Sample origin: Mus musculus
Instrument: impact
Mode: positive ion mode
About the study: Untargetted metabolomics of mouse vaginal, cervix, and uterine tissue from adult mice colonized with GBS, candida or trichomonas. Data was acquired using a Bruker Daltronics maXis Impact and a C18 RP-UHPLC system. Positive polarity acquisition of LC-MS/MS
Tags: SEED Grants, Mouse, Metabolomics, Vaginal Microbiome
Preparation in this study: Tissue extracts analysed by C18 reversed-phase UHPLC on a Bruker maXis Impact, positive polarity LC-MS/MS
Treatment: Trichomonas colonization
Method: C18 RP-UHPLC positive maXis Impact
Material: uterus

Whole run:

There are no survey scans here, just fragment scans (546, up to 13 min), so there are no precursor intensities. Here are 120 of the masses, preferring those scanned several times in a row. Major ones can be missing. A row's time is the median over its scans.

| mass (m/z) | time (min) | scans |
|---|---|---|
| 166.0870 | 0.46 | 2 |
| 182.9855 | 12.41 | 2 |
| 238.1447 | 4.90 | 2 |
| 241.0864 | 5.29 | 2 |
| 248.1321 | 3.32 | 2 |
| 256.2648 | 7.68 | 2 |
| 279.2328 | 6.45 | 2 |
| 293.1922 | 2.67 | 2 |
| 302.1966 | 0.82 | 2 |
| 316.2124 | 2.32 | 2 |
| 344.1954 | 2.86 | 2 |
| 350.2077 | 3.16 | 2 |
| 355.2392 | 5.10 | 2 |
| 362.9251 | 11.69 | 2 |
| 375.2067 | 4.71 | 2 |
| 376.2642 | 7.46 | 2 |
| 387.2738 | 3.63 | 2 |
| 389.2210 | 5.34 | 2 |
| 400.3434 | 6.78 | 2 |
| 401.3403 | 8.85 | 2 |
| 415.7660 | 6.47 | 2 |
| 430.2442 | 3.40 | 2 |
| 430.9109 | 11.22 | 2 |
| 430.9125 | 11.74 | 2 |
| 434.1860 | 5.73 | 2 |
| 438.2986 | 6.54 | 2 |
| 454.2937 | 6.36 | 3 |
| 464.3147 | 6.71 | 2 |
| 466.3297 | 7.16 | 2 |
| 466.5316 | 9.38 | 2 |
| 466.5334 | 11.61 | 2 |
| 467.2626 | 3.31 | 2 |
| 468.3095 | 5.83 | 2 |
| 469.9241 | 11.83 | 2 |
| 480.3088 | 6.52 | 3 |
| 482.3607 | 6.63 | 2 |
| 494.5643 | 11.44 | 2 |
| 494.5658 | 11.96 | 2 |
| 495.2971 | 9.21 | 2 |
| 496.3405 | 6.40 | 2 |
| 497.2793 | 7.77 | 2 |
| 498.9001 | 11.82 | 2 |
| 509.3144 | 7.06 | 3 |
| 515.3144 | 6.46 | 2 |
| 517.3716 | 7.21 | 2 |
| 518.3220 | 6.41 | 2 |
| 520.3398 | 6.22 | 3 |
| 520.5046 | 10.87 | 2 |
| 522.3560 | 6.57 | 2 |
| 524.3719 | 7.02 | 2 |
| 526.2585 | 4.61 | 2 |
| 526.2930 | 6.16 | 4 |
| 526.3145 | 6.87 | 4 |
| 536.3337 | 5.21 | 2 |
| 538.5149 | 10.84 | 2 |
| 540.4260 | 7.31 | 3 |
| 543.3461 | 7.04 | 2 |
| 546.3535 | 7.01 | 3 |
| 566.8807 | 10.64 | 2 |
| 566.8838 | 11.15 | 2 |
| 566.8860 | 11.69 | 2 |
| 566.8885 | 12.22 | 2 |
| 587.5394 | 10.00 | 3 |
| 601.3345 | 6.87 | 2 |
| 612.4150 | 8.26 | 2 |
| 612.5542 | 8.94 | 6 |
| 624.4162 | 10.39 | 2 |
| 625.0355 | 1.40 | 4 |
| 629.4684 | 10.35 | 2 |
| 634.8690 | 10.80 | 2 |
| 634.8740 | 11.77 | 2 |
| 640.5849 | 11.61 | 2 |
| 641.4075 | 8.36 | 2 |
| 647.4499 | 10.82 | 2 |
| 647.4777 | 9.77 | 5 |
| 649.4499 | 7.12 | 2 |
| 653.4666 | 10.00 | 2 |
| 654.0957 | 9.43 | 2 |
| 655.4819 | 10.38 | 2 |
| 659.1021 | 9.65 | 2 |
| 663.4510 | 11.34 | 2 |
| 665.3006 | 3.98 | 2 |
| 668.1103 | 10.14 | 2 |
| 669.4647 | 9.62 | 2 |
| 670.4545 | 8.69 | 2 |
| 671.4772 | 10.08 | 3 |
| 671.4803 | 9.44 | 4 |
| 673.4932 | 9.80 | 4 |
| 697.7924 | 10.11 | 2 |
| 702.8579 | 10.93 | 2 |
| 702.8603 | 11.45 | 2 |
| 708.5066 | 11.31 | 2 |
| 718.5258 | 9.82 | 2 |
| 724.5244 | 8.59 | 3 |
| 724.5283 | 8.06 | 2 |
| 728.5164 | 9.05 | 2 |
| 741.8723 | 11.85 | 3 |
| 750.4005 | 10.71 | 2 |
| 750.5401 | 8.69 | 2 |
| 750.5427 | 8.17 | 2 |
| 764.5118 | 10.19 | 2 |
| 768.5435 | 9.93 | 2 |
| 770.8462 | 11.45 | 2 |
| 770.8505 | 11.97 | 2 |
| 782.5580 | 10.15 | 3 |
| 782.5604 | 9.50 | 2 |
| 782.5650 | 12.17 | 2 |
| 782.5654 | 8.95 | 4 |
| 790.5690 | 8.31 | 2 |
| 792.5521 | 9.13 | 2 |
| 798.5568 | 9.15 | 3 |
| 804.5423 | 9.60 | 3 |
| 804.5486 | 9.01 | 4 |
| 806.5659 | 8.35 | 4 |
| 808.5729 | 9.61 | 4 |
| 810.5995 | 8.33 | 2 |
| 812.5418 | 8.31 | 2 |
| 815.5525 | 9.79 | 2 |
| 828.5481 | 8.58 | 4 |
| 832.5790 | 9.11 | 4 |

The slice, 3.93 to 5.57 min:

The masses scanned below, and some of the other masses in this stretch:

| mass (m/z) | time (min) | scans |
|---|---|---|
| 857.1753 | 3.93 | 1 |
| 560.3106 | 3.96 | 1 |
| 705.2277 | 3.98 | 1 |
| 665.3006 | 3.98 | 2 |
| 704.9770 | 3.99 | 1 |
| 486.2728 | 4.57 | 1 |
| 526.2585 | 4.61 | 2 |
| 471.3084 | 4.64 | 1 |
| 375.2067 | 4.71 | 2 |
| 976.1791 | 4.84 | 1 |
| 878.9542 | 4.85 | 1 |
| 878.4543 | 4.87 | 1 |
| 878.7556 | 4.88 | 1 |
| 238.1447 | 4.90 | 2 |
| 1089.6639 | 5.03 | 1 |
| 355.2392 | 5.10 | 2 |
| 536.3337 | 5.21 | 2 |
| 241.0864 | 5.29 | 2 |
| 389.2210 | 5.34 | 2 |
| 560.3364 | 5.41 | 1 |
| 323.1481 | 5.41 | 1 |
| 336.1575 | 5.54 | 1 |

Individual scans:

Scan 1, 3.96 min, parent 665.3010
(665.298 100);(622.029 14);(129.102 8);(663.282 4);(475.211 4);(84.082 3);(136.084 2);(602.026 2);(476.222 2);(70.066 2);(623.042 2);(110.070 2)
Small ions: 84.082 C5H10N+, 70.066 C4H8N+.

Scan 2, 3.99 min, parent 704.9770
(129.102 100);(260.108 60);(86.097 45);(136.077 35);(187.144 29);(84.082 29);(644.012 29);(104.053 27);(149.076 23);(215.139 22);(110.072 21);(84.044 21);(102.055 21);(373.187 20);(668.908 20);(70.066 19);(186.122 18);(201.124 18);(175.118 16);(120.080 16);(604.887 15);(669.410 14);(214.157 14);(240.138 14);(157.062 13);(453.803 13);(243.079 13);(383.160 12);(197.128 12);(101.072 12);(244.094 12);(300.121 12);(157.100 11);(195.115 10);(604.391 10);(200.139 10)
Small ions: 136.077 C8H10NO+, 102.055 C4H8NO2+, 101.072 C4H9N2O+, 86.097 C5H12N+, 84.082 C5H10N+, 84.044 C4H6NO+, 70.066 C4H8N+.

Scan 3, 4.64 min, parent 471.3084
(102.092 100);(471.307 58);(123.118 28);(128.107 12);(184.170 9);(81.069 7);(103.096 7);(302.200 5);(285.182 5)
Likely formula C24H42N2O7 ([M+H]+, ion C24H43N2O7+).
Peak assignments:
  81.069 C6H9+
  102.092 C5H12NO+
  123.118 C9H15+
  128.107 C7H14NO+
  184.170 C11H22NO+
  285.182 C14H25N2O4+
  471.307 C24H43N2O7+ (precursor)

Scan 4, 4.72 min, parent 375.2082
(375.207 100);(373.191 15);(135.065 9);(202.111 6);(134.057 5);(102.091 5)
Ion formula probably C24H27N2O2+. This scan alone may not settle the call.

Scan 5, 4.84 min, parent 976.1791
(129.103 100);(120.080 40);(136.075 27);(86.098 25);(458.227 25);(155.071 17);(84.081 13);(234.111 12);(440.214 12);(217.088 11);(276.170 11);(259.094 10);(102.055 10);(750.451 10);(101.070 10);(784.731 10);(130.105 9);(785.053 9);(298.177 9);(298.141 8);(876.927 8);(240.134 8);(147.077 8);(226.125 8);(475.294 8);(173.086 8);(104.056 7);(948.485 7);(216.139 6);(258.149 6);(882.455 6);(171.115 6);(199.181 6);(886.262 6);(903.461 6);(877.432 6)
Small ions: 147.077 C5H11N2O3+, 120.080 C8H10N+, 102.055 C4H8NO2+, 101.070 C4H9N2O+, 86.098 C5H12N+, 84.081 C5H10N+.

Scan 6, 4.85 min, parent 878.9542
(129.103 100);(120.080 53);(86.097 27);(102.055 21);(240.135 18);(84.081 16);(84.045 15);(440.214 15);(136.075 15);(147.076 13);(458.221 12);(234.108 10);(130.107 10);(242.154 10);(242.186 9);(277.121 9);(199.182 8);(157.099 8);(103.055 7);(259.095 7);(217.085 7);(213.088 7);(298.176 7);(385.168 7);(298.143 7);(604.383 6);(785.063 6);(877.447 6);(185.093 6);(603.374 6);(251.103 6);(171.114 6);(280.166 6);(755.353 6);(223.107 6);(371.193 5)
Small ions: 120.080 C8H10N+, 103.055 C8H7+, 102.055 C4H8NO2+, 86.097 C5H12N+, 84.081 C5H10N+, 84.045 C4H6NO+.

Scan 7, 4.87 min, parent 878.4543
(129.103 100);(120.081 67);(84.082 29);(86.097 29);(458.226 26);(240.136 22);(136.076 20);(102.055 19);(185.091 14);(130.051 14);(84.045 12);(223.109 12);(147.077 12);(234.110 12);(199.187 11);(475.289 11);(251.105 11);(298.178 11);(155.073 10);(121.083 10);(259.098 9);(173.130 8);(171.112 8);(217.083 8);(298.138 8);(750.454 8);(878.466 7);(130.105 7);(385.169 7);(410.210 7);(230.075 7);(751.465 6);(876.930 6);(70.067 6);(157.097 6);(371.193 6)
Small ions: 147.077 C5H11N2O3+, 136.076 C8H10NO+, 130.051 C5H8NO3+, 129.103 C6H13N2O+, 120.081 C8H10N+, 102.055 C4H8NO2+, 86.097 C5H12N+, 84.082 C5H10N+, 84.045 C4H6NO+.

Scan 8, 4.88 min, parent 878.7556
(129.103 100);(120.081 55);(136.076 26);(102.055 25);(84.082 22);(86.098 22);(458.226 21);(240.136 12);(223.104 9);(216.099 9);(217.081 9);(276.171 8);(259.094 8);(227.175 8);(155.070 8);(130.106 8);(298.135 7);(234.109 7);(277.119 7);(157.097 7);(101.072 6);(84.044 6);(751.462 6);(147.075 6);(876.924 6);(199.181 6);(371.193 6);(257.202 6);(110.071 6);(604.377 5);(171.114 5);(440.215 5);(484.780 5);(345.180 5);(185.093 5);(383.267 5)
Small ions: 120.081 C8H10N+, 102.055 C4H8NO2+, 101.072 C4H9N2O+, 84.082 C5H10N+, 84.044 C4H6NO+.

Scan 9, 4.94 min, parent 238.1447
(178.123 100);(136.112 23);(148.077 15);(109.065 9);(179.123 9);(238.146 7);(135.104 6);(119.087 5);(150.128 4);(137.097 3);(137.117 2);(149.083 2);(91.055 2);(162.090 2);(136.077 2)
Likely formula C13H19NO3 ([M+H]+, ion C13H20NO3+).
Peak assignments:
  109.065 C7H9O+
  136.112 C9H14N+
  148.077 C9H10NO+
  178.123 C11H16NO+
  238.146 C13H20NO3+ (precursor)

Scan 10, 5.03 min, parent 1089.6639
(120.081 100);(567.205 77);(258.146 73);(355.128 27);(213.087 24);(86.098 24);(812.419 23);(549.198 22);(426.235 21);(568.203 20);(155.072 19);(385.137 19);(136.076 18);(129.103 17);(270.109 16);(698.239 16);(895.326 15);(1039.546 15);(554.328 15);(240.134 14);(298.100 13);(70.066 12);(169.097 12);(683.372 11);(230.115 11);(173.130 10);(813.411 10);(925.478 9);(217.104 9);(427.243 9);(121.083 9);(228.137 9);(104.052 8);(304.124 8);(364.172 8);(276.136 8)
Small ions: 129.103 C6H13N2O+, 120.081 C8H10N+, 86.098 C5H12N+, 70.066 C4H8N+.

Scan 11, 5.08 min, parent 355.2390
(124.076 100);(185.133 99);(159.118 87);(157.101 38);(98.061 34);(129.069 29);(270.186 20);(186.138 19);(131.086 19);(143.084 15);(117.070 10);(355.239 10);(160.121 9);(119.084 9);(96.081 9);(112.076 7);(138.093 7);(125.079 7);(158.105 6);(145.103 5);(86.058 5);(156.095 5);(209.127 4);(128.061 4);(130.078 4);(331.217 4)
Ion formula probably C22H31N2O2+.
Peak assignments:
  96.081 C6H10N+
  98.061 C5H8NO+
  112.076 C6H10NO+
  117.070 C9H9+
  124.076 C7H10NO+
  131.086 C10H11+
  157.101 C12H13+
  159.118 C12H15+
  185.133 C14H17+
  270.186 C18H24NO+
  355.239 C22H31N2O2+ (precursor)

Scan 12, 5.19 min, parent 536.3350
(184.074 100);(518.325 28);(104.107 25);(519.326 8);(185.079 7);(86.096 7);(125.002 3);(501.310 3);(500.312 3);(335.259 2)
Likely formula C26H50NO8P ([M+H]+, ion C26H51NO8P+). Class: Glycerophospholipids.
Peak assignments:
  86.096 C5H12N+
  104.107 C5H14NO+
  518.325 C26H49NO7P+

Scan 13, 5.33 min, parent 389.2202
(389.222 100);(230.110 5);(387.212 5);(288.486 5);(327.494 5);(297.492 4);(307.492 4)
Ion formula probably C21H25N8+. This scan alone may not settle the call.

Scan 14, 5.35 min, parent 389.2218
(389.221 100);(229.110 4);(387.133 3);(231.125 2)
Ion formula probably C23H30N2NaO2+. This scan alone may not settle the call.
Peak assignments:
  229.110 C14H15NO2+•
  231.125 C12H18NNaO2+•
  389.221 C23H30N2NaO2+ (precursor)

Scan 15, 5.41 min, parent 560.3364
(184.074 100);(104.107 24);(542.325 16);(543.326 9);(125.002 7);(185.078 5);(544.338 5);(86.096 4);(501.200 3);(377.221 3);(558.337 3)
Likely formula C28H50NO8P ([M+H]+, ion C28H51NO8P+). Class: Glycerophospholipids.
Peak assignments:
  86.096 C5H12N+
  104.107 C5H14NO+
  542.325 C28H49NO7P+

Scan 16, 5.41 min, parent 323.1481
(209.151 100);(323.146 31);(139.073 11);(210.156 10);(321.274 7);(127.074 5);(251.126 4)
Ion formula probably C15H24NaO6+. This scan alone may not settle the call.
Peak assignments:
  127.074 C5H12NaO2+
  139.073 C6H12NaO2+
  209.151 C11H22NaO2+
  251.126 C12H20NaO4+
  323.146 C15H24NaO6+ (precursor)

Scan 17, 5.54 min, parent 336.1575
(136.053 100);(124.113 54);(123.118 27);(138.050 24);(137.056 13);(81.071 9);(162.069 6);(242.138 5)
Small ions: 124.113 C8H14N+, 123.118 C9H15+.

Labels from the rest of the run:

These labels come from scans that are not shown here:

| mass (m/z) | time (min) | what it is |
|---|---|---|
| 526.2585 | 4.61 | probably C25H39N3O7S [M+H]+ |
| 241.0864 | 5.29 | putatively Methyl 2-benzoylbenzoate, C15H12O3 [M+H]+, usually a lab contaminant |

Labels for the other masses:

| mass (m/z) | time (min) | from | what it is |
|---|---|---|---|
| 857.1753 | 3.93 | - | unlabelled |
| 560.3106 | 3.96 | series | likely an ethoxylated polymer, in a series 44.026 Da apart in neutral mass |
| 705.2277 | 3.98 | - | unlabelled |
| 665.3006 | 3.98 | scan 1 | unlabelled |
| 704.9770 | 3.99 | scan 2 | unlabelled |
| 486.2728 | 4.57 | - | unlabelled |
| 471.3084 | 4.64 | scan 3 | probably C24H42N2O7 [M+H]+ |
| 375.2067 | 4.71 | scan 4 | tentatively C24H27N2O2+ |
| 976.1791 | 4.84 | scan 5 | unlabelled |
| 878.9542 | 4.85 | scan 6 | unlabelled |
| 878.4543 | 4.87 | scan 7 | unlabelled |
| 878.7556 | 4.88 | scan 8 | unlabelled |
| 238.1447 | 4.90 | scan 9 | probably C13H19NO3 [M+H]+ |
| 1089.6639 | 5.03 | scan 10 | unlabelled |
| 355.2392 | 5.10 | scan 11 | tentatively C22H31N2O2+ |
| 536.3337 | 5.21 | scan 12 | probably C26H50NO8P [M+H]+ |
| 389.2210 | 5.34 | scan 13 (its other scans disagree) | tentatively C21H25N8+ |
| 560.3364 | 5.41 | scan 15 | probably C28H50NO8P [M+H]+ |
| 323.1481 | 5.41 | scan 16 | tentatively C15H24NaO6+ |
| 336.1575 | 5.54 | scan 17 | unlabelled |